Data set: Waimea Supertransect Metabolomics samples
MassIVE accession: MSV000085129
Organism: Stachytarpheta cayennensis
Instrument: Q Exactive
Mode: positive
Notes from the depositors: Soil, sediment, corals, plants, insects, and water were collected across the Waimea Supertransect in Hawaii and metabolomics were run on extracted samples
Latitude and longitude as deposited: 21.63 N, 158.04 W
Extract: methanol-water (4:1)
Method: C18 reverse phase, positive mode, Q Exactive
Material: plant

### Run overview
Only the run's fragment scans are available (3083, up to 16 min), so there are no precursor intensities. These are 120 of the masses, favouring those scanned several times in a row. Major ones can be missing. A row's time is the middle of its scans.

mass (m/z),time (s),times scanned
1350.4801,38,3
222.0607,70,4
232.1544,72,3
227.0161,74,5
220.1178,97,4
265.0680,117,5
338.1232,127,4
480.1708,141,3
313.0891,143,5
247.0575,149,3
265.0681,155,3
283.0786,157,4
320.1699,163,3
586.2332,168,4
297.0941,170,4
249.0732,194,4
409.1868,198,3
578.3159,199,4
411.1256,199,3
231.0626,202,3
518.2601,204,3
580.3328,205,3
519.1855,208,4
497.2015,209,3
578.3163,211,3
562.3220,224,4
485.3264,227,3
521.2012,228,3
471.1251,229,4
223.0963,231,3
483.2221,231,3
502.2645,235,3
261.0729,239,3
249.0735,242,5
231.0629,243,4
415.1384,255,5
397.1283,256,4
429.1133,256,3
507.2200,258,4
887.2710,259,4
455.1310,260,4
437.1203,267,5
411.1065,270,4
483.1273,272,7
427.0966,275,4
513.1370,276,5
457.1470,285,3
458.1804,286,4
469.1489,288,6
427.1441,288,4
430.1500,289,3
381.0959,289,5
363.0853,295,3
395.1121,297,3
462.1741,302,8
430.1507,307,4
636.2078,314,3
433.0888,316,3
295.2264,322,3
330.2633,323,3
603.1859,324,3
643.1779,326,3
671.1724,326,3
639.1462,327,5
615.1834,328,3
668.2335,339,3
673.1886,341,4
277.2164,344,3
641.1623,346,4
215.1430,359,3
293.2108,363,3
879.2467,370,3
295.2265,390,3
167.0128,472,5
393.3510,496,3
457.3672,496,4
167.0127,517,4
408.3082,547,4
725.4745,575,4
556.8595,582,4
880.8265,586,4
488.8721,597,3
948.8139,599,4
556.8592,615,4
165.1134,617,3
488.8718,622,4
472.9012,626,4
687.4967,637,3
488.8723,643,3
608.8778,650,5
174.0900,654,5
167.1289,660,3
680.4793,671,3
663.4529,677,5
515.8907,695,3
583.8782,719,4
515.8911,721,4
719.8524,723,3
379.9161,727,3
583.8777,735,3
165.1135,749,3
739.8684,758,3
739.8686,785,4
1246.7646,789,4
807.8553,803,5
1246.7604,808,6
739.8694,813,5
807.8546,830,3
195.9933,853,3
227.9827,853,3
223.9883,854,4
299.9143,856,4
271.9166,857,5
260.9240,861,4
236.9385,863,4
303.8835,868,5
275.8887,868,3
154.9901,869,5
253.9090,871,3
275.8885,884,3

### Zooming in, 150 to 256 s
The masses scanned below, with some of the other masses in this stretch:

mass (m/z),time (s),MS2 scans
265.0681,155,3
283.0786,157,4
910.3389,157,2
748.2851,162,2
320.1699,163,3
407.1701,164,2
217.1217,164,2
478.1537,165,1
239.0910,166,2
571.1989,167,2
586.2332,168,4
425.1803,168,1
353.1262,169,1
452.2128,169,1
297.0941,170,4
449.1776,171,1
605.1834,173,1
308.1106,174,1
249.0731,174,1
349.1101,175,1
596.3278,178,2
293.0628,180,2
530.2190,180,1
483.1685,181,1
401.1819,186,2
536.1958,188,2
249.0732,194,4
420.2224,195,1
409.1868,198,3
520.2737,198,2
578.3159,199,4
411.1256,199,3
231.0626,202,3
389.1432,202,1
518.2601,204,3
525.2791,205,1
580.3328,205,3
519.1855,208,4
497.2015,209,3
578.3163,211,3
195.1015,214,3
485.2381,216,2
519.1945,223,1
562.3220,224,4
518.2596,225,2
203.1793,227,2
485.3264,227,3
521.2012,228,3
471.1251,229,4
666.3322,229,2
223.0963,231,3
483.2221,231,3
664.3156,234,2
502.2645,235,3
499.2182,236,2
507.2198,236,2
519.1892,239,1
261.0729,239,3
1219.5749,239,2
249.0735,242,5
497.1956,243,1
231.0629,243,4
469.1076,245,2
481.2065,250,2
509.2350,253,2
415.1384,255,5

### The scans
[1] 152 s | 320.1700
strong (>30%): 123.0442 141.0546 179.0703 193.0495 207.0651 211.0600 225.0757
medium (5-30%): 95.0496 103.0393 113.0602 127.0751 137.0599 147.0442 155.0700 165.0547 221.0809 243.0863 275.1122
Likely formula C14H22O7 ([M+NH4]+, ion C14H26NO7+).
Fragment ions:
95.0496 C6H7O+
103.0393 C4H7O3+
113.0602 C6H9O2+
123.0442 C7H7O2+
127.0751 C7H11O2+
137.0599 C8H9O2+
141.0546 C7H9O3+
147.0442 C9H7O2+
155.0700 C8H11O3+
165.0547 C9H9O3+
207.0651 C11H11O4+
221.0809 C12H13O4+
225.0757 C11H13O5+
243.0863 C11H15O6+
275.1122 C12H19O7+

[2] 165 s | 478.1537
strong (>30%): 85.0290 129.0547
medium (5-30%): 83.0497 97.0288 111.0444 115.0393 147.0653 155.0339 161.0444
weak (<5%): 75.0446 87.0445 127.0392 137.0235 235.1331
Likely magnesium adduct ion: MgC15H33NO12Cl+.

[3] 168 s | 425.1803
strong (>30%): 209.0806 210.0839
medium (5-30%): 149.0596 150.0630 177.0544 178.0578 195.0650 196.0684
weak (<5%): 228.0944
Composition C21H29O9+; not identified further. This scan alone may not settle the call. Much of the strong signal is not assigned to this ion.

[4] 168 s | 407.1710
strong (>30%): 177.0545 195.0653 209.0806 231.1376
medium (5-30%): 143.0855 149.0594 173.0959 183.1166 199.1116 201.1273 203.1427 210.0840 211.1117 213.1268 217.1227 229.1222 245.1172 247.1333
Ion formula probably C21H27O8+. This scan alone may not settle the call.
Fragment ions:
143.0855 C11H11+
149.0594 C9H9O2+
173.0959 C12H13O+
177.0545 C10H9O3+
183.1166 C14H15+
195.0653 C10H11O4+
199.1116 C14H15O+
201.1273 C14H17O+
203.1427 C14H19O+
209.0806 C11H13O4+
211.1117 C15H15O+
213.1268 C15H17O+
217.1227 C14H17O2+
229.1222 C15H17O2+
231.1376 C15H19O2+
245.1172 C15H17O3+
247.1333 C15H19O3+

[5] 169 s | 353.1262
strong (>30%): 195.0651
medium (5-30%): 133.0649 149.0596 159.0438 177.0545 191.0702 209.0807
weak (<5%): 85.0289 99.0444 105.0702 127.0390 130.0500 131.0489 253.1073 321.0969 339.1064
Candidate ion formulas, none certain: C17H22ClN2O4+ 0.24.

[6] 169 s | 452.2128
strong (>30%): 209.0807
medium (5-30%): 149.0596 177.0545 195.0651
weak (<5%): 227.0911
[M+NH4]+ of C19H30O11; a weak lead is 7-O-Ethylmorroniside, CCOC1CC2C(C(=O)OC)=COC(OC3OC(CO)C(O)C(O)C3O)C2C(C)O1 or something close to it. Likely class: Prenol lipids.
Possible structures for C19H30O11 [M+NH4]+ (probability):
7-O-Ethylmorroniside, CCOC1CC2C(C(=O)OC)=COC(OC3OC(CO)C(O)C(O)C3O)C2C(C)O1 0.36
Secologanin dimethyl acetal, C=CC1C(OC2OC(CO)C(O)C(O)C2O)OC=C(C(=O)OC)C1CC(OC)OC 0.04
CCOC1CC(C)(O)C2C(OC3OC(CO)C(O)C(O)C3O)OC=C(C(=O)OC)C12 (in silico) 0.04
CCOC1(C)CC(O)C2C(C(=O)OC)=COC(OC3OC(CO)C(O)C(O)C3O)C21 (in silico) 0.03
other 0.53
Fragment ions:
149.0596 C9H9O2+
177.0545 C10H9O3+
195.0651 C10H11O4+
209.0807 C11H13O4+

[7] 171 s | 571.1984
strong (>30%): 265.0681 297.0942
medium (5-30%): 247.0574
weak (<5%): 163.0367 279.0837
Ion formula probably C24H36NaO14+.
Fragment ions:
163.0367 C7H8NaO3+
247.0574 C11H12NaO5+
265.0681 C11H14NaO6+
297.0942 C12H18NaO7+

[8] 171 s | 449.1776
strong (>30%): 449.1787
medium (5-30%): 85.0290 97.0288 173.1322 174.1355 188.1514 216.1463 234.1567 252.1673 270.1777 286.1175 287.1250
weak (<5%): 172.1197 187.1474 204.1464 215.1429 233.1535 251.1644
Ion formula probably C21H30NaO9+. Another ion of the same compound would help confirm this.
Fragment ions:
85.0290 C4H5O2+
97.0288 C5H5O2+
173.1322 C13H17+
187.1474 C14H19+
215.1429 C15H19O+
233.1535 C15H21O2+
251.1644 C15H23O3+
286.1175 C15H19NaO4+•
287.1250 C15H20NaO4+
449.1787 C21H30NaO9+ (precursor)

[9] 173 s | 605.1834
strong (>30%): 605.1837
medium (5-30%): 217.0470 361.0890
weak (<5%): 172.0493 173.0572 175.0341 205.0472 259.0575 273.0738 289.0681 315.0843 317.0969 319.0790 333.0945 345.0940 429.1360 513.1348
Likely formula C27H34O14 ([M+Na]+, ion C27H34NaO14+).
Fragment ions:
173.0572 C9H10NaO2+
205.0472 C9H10NaO4+
217.0470 C10H10NaO4+
259.0575 C12H12NaO5+
289.0681 C13H14NaO6+
345.0940 C16H18NaO7+
361.0890 C16H18NaO8+
605.1837 C27H34NaO14+ (precursor)

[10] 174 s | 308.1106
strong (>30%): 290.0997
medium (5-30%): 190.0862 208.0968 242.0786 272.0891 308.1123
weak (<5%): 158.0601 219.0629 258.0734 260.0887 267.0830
Likely calcium adduct ion: CaC7H23N3O6Na+.

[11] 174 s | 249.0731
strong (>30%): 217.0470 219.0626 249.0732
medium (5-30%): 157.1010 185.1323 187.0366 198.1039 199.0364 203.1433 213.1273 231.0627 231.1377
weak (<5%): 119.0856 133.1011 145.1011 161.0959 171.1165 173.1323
[M+Na]+ of C11H14O5; best candidate, uncertain: Genipin, COC(=O)C1=COC(O)C2C(CO)=CCC12.
Possible structures for C11H14O5 [M+Na]+ (probability):
Genipin, COC(=O)C1=COC(O)C2C(CO)=CCC12 0.52
COCC1=COC(O)C2C1=CC(O)C21CO1 (in silico) 0.03
other 0.45
Fragment ions:
119.0856 C9H11+
187.0366 C9H8NaO3+
217.0470 C10H10NaO4+
219.0626 C10H12NaO4+
231.0627 C11H12NaO4+
249.0732 C11H14NaO5+ (precursor)

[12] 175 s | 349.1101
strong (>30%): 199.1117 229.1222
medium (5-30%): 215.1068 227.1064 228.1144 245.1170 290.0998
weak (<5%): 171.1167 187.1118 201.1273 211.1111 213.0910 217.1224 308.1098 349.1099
Candidate ion formulas, none certain: C18H21O5S+ 0.48.

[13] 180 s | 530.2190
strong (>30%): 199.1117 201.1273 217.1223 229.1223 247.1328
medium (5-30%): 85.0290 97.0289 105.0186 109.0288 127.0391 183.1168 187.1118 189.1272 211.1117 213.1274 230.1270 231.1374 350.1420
Candidate ion formulas, none certain: C19H36N3O14+ 0.58. If right, neutral C19H35N3O14, [M+H]+. Assuming C19H36N3O14+: fragment formulas: 350.1420 C9H24N3O11+, 247.1328 C15H19O3+, 231.1374 C15H19O2+, 229.1223 C15H17O2+, 217.1223 C14H17O2+, 213.1274 C15H17O+, 211.1117 C15H15O+, 201.1273 C14H17O+, 199.1117 C14H15O+, 189.1272 C13H17O+, 187.1118 C13H15O+, 183.1168 C14H15+, 127.0391 C6H7O3+, 109.0288 C6H5O2+, 105.0186 C3H5O4+, 97.0289 C5H5O2+, 85.0290 C4H5O2+.

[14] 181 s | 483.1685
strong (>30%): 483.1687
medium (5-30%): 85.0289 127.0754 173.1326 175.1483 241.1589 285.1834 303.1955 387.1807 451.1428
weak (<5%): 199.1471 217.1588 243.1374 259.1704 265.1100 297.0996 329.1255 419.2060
Mass differences fit CH4O to 451.1428. Small ions: 173.1326 C13H17+, 127.0754 C7H11O2+, 85.0289 C4H5O2+.

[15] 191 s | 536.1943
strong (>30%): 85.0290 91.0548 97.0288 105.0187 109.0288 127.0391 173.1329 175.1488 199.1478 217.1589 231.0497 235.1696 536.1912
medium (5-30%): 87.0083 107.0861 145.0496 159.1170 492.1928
Candidate ion formulas, none certain: C26H34NO9S+ 0.51; C20H35NNaO14+ 0.39. Assuming C26H34NO9S+: fragments: 235.1696 C15H23O2+, 231.0497 C9H11O7+, 217.1589 C15H21O+, 199.1478 C15H19+, 175.1488 C13H19+, 173.1329 C13H17+, 159.1170 C12H15+, 145.0496 C6H9O4+, 127.0391 C6H7O3+, 109.0288 C6H5O2+, 107.0861 C8H11+, 105.0187 C3H5O4+, 97.0288 C5H5O2+, 91.0548 C7H7+, 87.0083 C3H3O3+, 85.0290 C4H5O2+.

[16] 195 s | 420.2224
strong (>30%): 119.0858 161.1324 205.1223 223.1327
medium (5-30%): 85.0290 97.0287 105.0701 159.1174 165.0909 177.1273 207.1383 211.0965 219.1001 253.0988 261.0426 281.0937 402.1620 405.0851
Likely formula C19H30O9 ([M+NH4]+, ion C19H34NO9+).
Fragment ions:
85.0290 C4H5O2+
97.0287 C5H5O2+
105.0701 C8H9+
119.0858 C9H11+
159.1174 C12H15+
161.1324 C12H17+
165.0909 C10H13O2+
177.1273 C12H17O+
205.1223 C13H17O2+
207.1383 C13H19O2+
211.0965 C11H15O4+
223.1327 C13H19O3+

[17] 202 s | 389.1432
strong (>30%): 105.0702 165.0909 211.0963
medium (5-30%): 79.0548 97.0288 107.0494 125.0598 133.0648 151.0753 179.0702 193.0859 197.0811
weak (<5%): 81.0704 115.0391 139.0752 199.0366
Likely formula C17H24O10 ([M+H]+, ion C17H25O10+).
Fragment ions:
79.0548 C6H7+
97.0288 C5H5O2+
105.0702 C8H9+
107.0494 C7H7O+
125.0598 C7H9O2+
133.0648 C9H9O+
151.0753 C9H11O2+
165.0909 C10H13O2+
179.0702 C10H11O3+
193.0859 C11H13O3+
197.0811 C10H13O4+
211.0963 C11H15O4+

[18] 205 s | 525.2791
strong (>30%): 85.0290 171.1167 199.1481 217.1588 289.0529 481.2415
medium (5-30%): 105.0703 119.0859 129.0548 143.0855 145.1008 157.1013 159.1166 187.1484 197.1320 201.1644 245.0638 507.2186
Small ions: 171.1167 C13H15+, 159.1166 C12H15+, 157.1013 C12H13+, 145.1008 C11H13+, 143.0855 C11H11+, 129.0548 C6H9O3+, 119.0859 C9H11+, 105.0703 C8H9+, 85.0290 C4H5O2+.

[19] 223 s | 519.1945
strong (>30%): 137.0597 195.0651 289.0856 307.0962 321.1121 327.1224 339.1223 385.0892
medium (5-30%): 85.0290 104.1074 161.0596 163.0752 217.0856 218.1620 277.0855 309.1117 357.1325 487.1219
Small ions: 104.1074 C5H14NO+, 85.0290 C4H5O2+. Commonly read as 104.1074 (choline), though other structures fit. Candidate ion formulas, none certain: C29H31N2O5S+ 0.46.

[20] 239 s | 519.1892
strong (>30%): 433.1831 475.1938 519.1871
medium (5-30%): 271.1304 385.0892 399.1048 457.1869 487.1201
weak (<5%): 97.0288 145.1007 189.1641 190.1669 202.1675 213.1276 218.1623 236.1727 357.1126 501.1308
Small ions: 97.0288 C5H5O2+.

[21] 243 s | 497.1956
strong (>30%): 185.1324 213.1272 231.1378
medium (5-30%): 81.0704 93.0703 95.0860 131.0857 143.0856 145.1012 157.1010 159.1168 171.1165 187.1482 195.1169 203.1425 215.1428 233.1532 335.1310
Candidate ion formulas, none certain: C31H29O6+ 0.77; C19H33N2O13+ 0.15. Assuming C31H29O6+: peaks explained: 233.1532 C15H21O2+, 231.1378 C15H19O2+, 215.1428 C15H19O+, 213.1272 C15H17O+, 203.1425 C14H19O+, 195.1169 C15H15+, 187.1482 C14H19+, 185.1324 C14H17+, 171.1165 C13H15+, 159.1168 C12H15+, 157.1010 C12H13+, 145.1012 C11H13+, 143.0856 C11H11+, 131.0857 C10H11+, 95.0860 C7H11+, 93.0703 C7H9+, 81.0704 C6H9+.

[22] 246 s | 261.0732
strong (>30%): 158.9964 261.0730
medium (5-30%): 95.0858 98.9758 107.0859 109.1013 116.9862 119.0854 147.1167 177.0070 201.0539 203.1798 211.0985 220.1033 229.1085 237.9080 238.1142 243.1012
Ion formula probably C12H14NaO5+. This scan alone may not settle the call. Much of the strong signal is not assigned to this ion.

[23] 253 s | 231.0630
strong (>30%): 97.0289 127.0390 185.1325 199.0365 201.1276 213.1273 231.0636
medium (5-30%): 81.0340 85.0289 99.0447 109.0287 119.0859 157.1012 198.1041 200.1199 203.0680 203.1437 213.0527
Likely formula C11H12O4 ([M+Na]+, ion C11H12NaO4+).
Fragment ions:
81.0340 C5H5O+
85.0289 C4H5O2+
97.0289 C5H5O2+
99.0447 C5H7O2+
109.0287 C6H5O2+
119.0859 C9H11+
127.0390 C6H7O3+
199.0365 C10H8NaO3+
203.0680 C10H12NaO3+
213.0527 C11H10NaO3+
231.0636 C11H12NaO4+ (precursor)

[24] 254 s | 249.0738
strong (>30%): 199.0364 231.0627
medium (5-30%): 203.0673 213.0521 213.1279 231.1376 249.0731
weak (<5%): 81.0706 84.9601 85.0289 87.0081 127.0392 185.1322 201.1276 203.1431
[M+Na]+ of C11H14O5; best candidate, uncertain: Genipin, COC(=O)C1=COC(O)C2C(CO)=CCC12. Likely class: Prenol lipids.
Possible structures for C11H14O5 [M+Na]+ (probability):
Genipin, COC(=O)C1=COC(O)C2C(CO)=CCC12 0.57
COC(=O)C1=C2CCC(C)=C2C(O)OC1O 0.07
other 0.36
Fragment ions:
81.0706 C6H9+
85.0289 C4H5O2+
203.0673 C10H12NaO3+
231.0627 C11H12NaO4+
249.0731 C11H14NaO5+ (precursor)

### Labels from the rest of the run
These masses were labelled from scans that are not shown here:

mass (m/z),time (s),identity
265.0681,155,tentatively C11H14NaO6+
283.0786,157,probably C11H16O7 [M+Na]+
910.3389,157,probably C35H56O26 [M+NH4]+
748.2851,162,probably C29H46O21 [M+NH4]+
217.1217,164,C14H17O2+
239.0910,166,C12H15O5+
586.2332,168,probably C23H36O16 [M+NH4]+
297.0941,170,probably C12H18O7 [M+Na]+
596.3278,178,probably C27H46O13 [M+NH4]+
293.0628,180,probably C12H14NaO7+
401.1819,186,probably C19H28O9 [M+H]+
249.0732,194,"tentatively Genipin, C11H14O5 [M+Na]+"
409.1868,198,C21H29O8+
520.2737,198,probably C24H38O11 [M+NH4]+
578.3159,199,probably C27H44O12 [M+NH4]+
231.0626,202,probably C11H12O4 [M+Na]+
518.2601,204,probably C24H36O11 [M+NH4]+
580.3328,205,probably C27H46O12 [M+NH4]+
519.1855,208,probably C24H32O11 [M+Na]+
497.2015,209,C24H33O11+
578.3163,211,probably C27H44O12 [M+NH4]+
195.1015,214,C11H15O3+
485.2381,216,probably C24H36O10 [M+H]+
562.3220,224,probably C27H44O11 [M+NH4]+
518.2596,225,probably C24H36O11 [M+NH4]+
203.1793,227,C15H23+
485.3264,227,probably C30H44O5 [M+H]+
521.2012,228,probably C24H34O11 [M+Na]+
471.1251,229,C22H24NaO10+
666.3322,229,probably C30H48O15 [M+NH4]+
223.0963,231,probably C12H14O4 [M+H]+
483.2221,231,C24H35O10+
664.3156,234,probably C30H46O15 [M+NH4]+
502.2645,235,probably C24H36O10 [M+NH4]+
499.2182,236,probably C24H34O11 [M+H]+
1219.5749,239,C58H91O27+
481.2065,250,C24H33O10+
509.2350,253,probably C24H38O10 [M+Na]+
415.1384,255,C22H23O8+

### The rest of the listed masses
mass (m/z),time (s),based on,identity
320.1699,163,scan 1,probably C14H22O7 [M+NH4]+
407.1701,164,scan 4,tentatively C21H27O8+
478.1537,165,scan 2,probably a magnesium adduct ion
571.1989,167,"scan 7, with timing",probably [2M+Na]+ of the molecule that gives 297.0941 (C12H18O7)
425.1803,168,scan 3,probably C21H29O9+ (the spectrum may be mixed)
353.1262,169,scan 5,no label
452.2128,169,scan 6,"tentatively 7-O-Ethylmorroniside or an isomer, C19H30O11 [M+NH4]+"
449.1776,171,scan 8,tentatively C21H30NaO9+
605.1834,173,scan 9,probably C27H34O14 [M+Na]+
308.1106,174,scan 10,probably a calcium adduct ion
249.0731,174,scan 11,"tentatively Genipin, C11H14O5 [M+Na]+"
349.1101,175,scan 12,no label
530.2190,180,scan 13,no label
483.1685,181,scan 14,no label
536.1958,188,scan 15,no label
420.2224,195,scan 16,probably C19H30O9 [M+NH4]+
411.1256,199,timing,probably [M+Na]+ of the molecule that gives 389.1432 (C17H24O10)
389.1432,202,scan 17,probably C17H24O10 [M+H]+
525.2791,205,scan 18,no label
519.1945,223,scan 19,no label
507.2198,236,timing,probably [M+Na]+ of the molecule that gives 502.2645 (C24H36O10)
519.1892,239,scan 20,no label
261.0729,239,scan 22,tentatively C12H14NaO5+ (the spectrum may be mixed)
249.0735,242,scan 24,"tentatively Genipin, C11H14O5 [M+Na]+"
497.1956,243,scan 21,no label
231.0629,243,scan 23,probably C11H12O4 [M+Na]+
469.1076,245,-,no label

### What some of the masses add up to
- At 170 s, 2 masses probably come from one molecule, C12H18O7: 297.0941 [M+Na]+ and 571.1989 [2M+Na]+.
- At 202 s, 2 masses probably come from one molecule, C17H24O10: 389.1432 [M+H]+ and 411.1256 [M+Na]+.
- At 235 s, 2 masses probably come from one molecule, C24H36O10: 502.2645 [M+NH4]+ and 507.2198 [M+Na]+.